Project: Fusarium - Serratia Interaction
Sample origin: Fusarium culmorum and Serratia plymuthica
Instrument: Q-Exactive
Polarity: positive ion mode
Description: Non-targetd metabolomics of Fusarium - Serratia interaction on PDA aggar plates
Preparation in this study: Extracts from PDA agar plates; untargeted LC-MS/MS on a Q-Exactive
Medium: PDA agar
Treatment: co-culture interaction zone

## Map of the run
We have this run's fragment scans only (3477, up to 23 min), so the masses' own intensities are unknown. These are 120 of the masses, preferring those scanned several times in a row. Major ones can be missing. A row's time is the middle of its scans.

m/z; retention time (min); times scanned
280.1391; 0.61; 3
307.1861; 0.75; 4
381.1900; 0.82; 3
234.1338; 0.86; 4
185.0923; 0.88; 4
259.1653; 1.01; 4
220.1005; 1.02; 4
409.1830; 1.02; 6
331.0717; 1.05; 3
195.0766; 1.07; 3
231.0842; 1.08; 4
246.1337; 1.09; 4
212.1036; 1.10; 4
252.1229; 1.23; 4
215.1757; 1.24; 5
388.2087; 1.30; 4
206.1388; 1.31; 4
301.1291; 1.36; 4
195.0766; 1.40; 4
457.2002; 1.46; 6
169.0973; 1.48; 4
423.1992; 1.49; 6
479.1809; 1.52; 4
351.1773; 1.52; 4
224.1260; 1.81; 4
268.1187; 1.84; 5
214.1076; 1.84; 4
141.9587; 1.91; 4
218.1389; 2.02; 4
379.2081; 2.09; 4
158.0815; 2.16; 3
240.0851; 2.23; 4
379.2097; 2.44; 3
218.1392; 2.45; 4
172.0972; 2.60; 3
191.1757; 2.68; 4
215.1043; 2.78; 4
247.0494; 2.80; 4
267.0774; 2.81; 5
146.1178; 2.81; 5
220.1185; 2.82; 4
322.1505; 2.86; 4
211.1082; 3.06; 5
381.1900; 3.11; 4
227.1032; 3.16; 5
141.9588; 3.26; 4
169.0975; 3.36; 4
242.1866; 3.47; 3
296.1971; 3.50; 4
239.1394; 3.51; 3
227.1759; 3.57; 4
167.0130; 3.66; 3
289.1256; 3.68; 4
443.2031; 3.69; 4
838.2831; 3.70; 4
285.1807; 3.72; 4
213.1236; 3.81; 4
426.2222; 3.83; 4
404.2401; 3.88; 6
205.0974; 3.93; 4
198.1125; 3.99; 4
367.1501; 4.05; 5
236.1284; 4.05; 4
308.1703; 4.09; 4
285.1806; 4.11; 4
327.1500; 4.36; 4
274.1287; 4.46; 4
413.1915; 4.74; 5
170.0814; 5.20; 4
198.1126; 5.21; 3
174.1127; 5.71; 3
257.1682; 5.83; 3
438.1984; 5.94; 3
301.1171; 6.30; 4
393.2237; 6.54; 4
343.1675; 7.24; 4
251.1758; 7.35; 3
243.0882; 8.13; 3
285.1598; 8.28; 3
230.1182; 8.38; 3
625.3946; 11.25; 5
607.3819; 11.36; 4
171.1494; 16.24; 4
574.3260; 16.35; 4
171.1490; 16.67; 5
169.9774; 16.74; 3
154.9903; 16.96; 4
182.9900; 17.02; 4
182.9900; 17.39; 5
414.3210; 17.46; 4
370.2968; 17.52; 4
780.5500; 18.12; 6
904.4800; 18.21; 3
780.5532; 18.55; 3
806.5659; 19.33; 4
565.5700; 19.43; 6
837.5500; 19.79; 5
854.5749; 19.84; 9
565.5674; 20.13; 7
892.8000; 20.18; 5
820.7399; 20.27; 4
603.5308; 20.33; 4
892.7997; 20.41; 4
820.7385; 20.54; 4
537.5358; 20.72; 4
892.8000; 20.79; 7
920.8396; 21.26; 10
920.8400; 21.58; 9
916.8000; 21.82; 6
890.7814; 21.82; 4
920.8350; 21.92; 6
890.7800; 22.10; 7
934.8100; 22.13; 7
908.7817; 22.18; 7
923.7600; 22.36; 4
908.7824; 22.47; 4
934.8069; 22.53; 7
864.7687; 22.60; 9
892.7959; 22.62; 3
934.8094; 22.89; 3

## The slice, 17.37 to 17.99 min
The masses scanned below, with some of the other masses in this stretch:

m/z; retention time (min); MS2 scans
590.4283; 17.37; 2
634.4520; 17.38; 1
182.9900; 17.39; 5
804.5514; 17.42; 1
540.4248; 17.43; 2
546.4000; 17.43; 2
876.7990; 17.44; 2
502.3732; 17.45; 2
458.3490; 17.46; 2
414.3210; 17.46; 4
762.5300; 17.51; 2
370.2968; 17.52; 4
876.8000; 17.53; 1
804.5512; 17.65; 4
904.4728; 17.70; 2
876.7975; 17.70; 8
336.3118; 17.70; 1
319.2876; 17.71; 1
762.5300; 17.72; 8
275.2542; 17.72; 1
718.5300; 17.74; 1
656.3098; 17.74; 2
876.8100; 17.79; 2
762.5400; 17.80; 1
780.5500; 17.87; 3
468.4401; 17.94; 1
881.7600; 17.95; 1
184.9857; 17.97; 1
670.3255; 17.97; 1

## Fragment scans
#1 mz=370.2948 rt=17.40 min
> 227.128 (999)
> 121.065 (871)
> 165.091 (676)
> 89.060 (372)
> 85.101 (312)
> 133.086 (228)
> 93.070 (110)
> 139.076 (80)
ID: C21H40NO4+; most likely C21H36O4 as [M+NH4]+. No structure assigned. Class: Phenol ethers.
Peak formulas, by exact mass:
85.101 C6H13+
93.070 C7H9+
121.065 C8H9O+
139.076 C8H11O2+
165.091 C10H13O2+
227.128 C12H19O4+ (C9H21N lost)
Structure candidates for C21H36O4 [M+NH4]+, most likely first:
CCCCCCC(C)(C)c1ccc(OCCOCCOCCO)cc1 (29%)
something else (71%)

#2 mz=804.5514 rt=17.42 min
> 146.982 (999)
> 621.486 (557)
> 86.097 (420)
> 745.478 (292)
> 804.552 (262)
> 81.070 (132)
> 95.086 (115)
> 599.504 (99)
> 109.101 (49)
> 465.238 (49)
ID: Ion formula C44H80NNaO8P+; adduct and structure open.
Peak formulas, by exact mass:
81.070 C6H9+
86.097 C5H12N+
95.086 C7H11+
109.101 C8H13+
146.982 C2H5NaO4P+
465.238 C23H39NaO6P+
745.478 C41H71NaO8P+ (C3H9N lost)
804.552 C44H80NNaO8P+ precursor

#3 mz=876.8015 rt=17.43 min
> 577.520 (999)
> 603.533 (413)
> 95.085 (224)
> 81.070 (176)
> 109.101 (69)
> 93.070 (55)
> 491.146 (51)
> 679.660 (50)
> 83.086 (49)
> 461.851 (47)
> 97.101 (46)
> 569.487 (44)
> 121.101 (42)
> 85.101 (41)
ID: Level 3: TG 52:2 | C55H102O6 | [M+NH4]+.
Peak formulas, by exact mass:
81.070 C6H9+
83.086 C6H11+
85.101 C6H13+
93.070 C7H9+
95.085 C7H11+
97.101 C7H13+
109.101 C8H13+
121.101 C9H13+
577.520 C37H69O4+
603.533 C39H71O4+
679.660 C44H87O4+ (C11H19NO2 lost)

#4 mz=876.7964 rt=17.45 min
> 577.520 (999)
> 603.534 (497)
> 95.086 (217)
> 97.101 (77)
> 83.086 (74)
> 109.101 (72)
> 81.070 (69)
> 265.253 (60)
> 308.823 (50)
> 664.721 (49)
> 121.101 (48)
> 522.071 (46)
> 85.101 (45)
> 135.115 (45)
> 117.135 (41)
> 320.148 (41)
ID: C55H106NO6+; most likely C55H102O6 as [M+NH4]+. No structure assigned.
Peak formulas, by exact mass:
81.070 C6H9+
83.086 C6H11+
85.101 C6H13+
95.086 C7H11+
97.101 C7H13+
109.101 C8H13+
121.101 C9H13+
265.253 C18H33O+
577.520 C37H69O4+
603.534 C39H71O4+

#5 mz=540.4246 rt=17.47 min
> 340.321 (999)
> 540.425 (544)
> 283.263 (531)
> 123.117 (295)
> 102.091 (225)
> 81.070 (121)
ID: C31H58NO6+; most likely C31H57NO6 as [M+H]+. No structure assigned.
Peak formulas, by exact mass:
81.070 C6H9+
102.091 C5H12NO+
123.117 C9H15+
283.263 C18H35O2+
340.321 C21H42NO2+
540.425 C31H58NO6+ precursor
Structure candidates for C31H57NO6 [M+H]+, most likely first:
CCCCCCCCCCCCCCCC(=O)OCCN1C(C)(C)CC(OC(=O)CCC(=O)O)CC1(C)C (in silico) (23%)
something else (77%)

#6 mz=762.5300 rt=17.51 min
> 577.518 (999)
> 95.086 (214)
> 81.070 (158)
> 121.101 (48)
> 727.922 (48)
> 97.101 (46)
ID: Lipid: PS 34:1 (C40H76NO10P, [M+H]+). Sum composition; the individual chains are not resolved.
Peak formulas, by exact mass:
81.070 C6H9+
95.086 C7H11+
97.101 C7H13+
121.101 C9H13+
577.518 C37H69O4+ (C3H8NO6P lost)

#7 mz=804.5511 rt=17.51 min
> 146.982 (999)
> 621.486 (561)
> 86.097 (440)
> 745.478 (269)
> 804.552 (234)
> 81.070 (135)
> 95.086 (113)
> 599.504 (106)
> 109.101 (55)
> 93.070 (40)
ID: Ion formula C44H80NNaO8P+; adduct and structure open. Class: Glycerophospholipids.
Peak formulas, by exact mass:
81.070 C6H9+
86.097 C5H12N+
93.070 C7H9+
95.086 C7H11+
109.101 C8H13+
146.982 C2H5NaO4P+
745.478 C41H71NaO8P+ (C3H9N lost)
804.552 C44H80NNaO8P+ precursor

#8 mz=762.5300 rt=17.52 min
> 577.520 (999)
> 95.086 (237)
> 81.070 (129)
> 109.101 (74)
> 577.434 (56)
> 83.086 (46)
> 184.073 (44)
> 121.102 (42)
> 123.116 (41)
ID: PS 34:1, C40H76NO10P, [M+H]+; phosphatidylserine by its class-specific fragments.
Peak formulas, by exact mass:
81.070 C6H9+
83.086 C6H11+
95.086 C7H11+
109.101 C8H13+
121.102 C9H13+
123.116 C9H15+
577.520 C37H69O4+ (C3H8NO6P lost)

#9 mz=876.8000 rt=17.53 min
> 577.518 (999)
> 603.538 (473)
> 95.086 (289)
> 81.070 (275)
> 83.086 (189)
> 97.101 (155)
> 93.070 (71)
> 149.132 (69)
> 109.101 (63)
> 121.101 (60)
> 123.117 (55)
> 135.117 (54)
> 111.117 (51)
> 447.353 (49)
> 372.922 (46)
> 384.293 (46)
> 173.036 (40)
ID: Lipid: TG 52:2 (C55H102O6, [M+NH4]+).
Peak formulas, by exact mass:
81.070 C6H9+
83.086 C6H11+
93.070 C7H9+
95.086 C7H11+
97.101 C7H13+
109.101 C8H13+
111.117 C8H15+
121.101 C9H13+
123.117 C9H15+
135.117 C10H15+
149.132 C11H17+
577.518 C37H69O4+
603.538 C39H71O4+

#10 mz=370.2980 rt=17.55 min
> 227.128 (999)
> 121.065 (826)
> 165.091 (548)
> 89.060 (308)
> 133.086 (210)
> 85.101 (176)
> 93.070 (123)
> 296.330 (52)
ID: C21H40NO4+; most likely C21H36O4 as [M+NH4]+. No structure assigned.
Peak formulas, by exact mass:
85.101 C6H13+
93.070 C7H9+
121.065 C8H9O+
165.091 C10H13O2+
227.128 C12H19O4+ (C9H21N lost)
Structure candidates for C21H36O4 [M+NH4]+, most likely first:
CCCCCCC(C)(C)c1ccc(OCCOCCOCCO)cc1 (29%)
something else (71%)

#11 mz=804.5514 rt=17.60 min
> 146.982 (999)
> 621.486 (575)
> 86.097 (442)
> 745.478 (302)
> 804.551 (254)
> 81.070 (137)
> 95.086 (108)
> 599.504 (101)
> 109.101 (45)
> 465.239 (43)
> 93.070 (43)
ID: Ion formula C44H80NNaO8P+; adduct and structure open.
Peak formulas, by exact mass:
81.070 C6H9+
86.097 C5H12N+
93.070 C7H9+
95.086 C7H11+
109.101 C8H13+
146.982 C2H5NaO4P+
745.478 C41H71NaO8P+ (C3H9N lost)
804.551 C44H80NNaO8P+ precursor

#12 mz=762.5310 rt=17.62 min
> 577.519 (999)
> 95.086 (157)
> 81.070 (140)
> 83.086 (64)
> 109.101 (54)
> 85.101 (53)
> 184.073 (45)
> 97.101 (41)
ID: Level 3: PS 34:1 | C40H76NO10P | [M+H]+.
Peak formulas, by exact mass:
81.070 C6H9+
83.086 C6H11+
85.101 C6H13+
95.086 C7H11+
97.101 C7H13+
109.101 C8H13+
577.519 C37H69O4+ (C3H8NO6P lost)

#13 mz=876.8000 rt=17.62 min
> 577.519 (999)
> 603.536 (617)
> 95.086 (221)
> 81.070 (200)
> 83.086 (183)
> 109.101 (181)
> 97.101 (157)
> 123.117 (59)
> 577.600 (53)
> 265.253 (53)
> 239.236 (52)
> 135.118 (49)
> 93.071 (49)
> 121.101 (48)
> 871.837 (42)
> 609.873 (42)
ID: Lipid: TG 52:2 (C55H102O6, [M+NH4]+).
Peak formulas, by exact mass:
81.070 C6H9+
83.086 C6H11+
93.071 C7H9+
95.086 C7H11+
97.101 C7H13+
109.101 C8H13+
121.101 C9H13+
123.117 C9H15+
239.236 C16H31O+
265.253 C18H33O+
577.519 C37H69O4+
603.536 C39H71O4+

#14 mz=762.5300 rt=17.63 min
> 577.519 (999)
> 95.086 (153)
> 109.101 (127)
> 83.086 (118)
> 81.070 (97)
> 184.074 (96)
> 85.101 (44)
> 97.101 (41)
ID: phosphatidylserine; PS 34:1; C40H76NO10P; [M+H]+.
Peak formulas, by exact mass:
81.070 C6H9+
83.086 C6H11+
85.101 C6H13+
95.086 C7H11+
97.101 C7H13+
109.101 C8H13+
577.519 C37H69O4+ (C3H8NO6P lost)

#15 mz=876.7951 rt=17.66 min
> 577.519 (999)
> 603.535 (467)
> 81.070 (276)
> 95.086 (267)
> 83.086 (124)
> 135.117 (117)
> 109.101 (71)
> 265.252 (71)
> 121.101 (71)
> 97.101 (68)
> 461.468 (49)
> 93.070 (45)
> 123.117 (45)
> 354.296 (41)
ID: C55H106NO6+; most likely C55H102O6 as [M+NH4]+. No structure assigned.
Peak formulas, by exact mass:
81.070 C6H9+
83.086 C6H11+
93.070 C7H9+
95.086 C7H11+
97.101 C7H13+
109.101 C8H13+
121.101 C9H13+
123.117 C9H15+
135.117 C10H15+
265.252 C18H33O+
577.519 C37H69O4+
603.535 C39H71O4+

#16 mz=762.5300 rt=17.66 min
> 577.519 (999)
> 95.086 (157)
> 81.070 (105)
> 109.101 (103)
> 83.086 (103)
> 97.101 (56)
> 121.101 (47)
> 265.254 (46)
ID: Level 3: PS 34:1 | C40H76NO10P | [M+H]+.
Peak formulas, by exact mass:
81.070 C6H9+
83.086 C6H11+
95.086 C7H11+
97.101 C7H13+
109.101 C8H13+
121.101 C9H13+
265.254 C18H33O+
577.519 C37H69O4+ (C3H8NO6P lost)

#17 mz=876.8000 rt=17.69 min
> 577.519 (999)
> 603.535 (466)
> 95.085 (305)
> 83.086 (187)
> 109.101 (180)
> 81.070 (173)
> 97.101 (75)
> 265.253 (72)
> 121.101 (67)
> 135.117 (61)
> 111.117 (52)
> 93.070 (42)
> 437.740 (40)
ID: [M+NH4]+ of TG 52:2, C55H102O6 (rule-based lipid annotation).
Peak formulas, by exact mass:
81.070 C6H9+
83.086 C6H11+
93.070 C7H9+
95.085 C7H11+
97.101 C7H13+
109.101 C8H13+
111.117 C8H15+
121.101 C9H13+
135.117 C10H15+
265.253 C18H33O+
577.519 C37H69O4+
603.535 C39H71O4+

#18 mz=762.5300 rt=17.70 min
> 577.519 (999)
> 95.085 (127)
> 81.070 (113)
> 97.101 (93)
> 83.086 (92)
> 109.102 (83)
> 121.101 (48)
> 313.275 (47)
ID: Level 3: PS 34:1 | C40H76NO10P | [M+H]+. Sum composition; the individual chains are not resolved.
Peak formulas, by exact mass:
81.070 C6H9+
83.086 C6H11+
95.085 C7H11+
97.101 C7H13+
109.102 C8H13+
121.101 C9H13+
313.275 C19H37O3+
577.519 C37H69O4+ (C3H8NO6P lost)

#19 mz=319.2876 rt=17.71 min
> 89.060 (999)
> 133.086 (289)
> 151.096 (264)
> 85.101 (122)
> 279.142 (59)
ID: By mass alone: 89.060 C4H9O2+, 85.101 C6H13+. No confident formula. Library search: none.

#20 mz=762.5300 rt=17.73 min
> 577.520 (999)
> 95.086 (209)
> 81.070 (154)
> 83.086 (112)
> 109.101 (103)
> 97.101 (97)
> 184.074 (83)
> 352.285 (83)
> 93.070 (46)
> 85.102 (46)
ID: Level 3: PS 34:1 | C40H76NO10P | [M+H]+. Only the total of carbons and double bonds is known.
Peak formulas, by exact mass:
81.070 C6H9+
83.086 C6H11+
85.102 C6H13+
93.070 C7H9+
95.086 C7H11+
97.101 C7H13+
109.101 C8H13+
352.285 C21H38NO3+
577.520 C37H69O4+ (C3H8NO6P lost)

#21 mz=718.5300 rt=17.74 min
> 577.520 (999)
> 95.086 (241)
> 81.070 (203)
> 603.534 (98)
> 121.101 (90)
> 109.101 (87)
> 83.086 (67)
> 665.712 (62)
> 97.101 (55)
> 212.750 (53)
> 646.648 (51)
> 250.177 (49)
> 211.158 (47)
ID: Ion formula probably C39H75NO8P+. The selected precursor is its M+2 isotope peak.

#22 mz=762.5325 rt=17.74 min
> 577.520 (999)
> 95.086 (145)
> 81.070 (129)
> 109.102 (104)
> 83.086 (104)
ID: [M+H]+ of PS 34:1, C40H76NO10P (rule-based lipid annotation).
Peak formulas, by exact mass:
81.070 C6H9+
83.086 C6H11+
95.086 C7H11+
109.102 C8H13+
577.520 C37H69O4+ (C3H8NO6P lost)

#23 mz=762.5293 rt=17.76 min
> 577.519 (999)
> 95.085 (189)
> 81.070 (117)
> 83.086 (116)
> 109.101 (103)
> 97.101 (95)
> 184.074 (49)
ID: Lipid: PS 34:1 (C40H76NO10P, [M+H]+).
Peak formulas, by exact mass:
81.070 C6H9+
83.086 C6H11+
95.085 C7H11+
97.101 C7H13+
109.101 C8H13+
577.519 C37H69O4+ (C3H8NO6P lost)

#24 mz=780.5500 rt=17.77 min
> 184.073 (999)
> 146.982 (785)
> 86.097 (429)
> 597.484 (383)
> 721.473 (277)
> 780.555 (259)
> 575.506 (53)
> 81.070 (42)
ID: Ion formula C42H80NNaO8P+; adduct and structure open.
Peak formulas, by exact mass:
81.070 C6H9+
86.097 C5H12N+
146.982 C2H5NaO4P+
575.506 C37H67O4+
780.555 C42H80NNaO8P+ precursor

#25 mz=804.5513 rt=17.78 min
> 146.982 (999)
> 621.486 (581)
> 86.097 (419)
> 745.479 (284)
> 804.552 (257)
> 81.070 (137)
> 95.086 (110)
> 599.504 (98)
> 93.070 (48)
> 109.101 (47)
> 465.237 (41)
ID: Ion formula C44H80NNaO8P+; adduct and structure open. Class: Glycerophospholipids.
Peak formulas, by exact mass:
81.070 C6H9+
86.097 C5H12N+
93.070 C7H9+
95.086 C7H11+
109.101 C8H13+
146.982 C2H5NaO4P+
465.237 C23H39NaO6P+
745.479 C41H71NaO8P+ (C3H9N lost)
804.552 C44H80NNaO8P+ precursor

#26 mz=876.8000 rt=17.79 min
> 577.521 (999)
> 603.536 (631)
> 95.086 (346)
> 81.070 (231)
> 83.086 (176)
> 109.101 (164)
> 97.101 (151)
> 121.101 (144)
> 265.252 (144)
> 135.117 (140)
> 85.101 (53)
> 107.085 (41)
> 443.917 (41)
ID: [M+NH4]+ of TG 52:2, C55H102O6 (rule-based lipid annotation). Sum composition; the individual chains are not resolved.
Peak formulas, by exact mass:
81.070 C6H9+
83.086 C6H11+
85.101 C6H13+
95.086 C7H11+
97.101 C7H13+
107.085 C8H11+
109.101 C8H13+
121.101 C9H13+
135.117 C10H15+
265.252 C18H33O+
577.521 C37H69O4+
603.536 C39H71O4+

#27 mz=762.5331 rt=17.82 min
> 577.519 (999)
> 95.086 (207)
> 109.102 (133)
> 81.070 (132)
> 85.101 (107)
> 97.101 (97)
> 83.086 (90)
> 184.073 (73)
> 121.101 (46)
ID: Ion formula C40H77NO10P+; adduct and structure open.
Peak formulas, by exact mass:
81.070 C6H9+
83.086 C6H11+
85.101 C6H13+
95.086 C7H11+
97.101 C7H13+
109.102 C8H13+
121.101 C9H13+
184.073 C5H15NO4P+
577.519 C37H69O4+ (C3H8NO6P lost)

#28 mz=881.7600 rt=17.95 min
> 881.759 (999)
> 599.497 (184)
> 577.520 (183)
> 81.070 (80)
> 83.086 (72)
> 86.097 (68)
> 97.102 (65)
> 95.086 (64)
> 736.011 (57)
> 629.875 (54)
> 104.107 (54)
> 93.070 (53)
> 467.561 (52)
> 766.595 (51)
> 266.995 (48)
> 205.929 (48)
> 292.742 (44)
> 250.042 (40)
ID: By mass alone: 104.107 C5H14NO+, 97.102 C7H13+, 95.086 C7H11+, 93.070 C7H9+, 86.097 C5H12N+, 83.086 C6H11+, 81.070 C6H9+. No confident formula. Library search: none.

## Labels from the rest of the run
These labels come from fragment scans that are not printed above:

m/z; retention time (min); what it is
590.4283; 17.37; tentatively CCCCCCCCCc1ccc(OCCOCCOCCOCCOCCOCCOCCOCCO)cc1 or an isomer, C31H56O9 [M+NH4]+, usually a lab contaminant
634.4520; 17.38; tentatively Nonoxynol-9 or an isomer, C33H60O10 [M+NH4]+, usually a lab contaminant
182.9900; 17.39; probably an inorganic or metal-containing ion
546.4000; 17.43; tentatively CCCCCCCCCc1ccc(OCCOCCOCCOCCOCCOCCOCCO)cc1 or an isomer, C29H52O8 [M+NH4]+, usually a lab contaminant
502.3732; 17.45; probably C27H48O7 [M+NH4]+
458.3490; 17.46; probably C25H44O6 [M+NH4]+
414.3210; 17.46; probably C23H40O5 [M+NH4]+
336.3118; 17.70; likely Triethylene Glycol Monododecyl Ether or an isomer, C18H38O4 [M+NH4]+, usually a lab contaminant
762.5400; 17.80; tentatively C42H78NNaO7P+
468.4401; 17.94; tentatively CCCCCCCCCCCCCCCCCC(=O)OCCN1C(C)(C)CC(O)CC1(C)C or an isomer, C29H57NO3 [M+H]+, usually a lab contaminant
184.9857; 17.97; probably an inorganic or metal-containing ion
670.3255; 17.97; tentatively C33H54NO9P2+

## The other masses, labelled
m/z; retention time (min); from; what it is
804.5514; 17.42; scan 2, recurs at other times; C44H80NNaO8P+ (perhaps background, or a peak's tail)
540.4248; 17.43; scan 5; probably C31H57NO6 [M+H]+
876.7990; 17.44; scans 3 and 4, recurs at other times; TG 52:2, C55H102O6 [M+NH4]+ (perhaps background, or a peak's tail)
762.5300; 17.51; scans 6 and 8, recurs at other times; PS 34:1, C40H76NO10P [M+H]+ (perhaps background, or a peak's tail)
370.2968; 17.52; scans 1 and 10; probably C21H36O4 [M+NH4]+
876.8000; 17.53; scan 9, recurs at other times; TG 52:2, C55H102O6 [M+NH4]+ (perhaps background, or a peak's tail)
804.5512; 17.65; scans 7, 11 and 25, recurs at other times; C44H80NNaO8P+ (perhaps background, or a peak's tail)
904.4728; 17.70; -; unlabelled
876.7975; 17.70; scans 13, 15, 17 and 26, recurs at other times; TG 52:2, C55H102O6 [M+NH4]+ (perhaps background, or a peak's tail)
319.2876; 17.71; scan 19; unlabelled
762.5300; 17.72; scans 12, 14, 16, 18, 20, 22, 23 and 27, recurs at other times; PS 34:1, C40H76NO10P [M+H]+ (perhaps background, or a peak's tail)
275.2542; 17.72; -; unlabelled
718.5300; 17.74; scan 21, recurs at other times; perhaps an isotope peak of C39H75NO8P+ (perhaps background, or a peak's tail)
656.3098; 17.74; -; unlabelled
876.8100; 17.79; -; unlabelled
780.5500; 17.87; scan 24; C42H80NNaO8P+
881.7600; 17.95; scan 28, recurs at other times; unlabelled (perhaps background, or a peak's tail)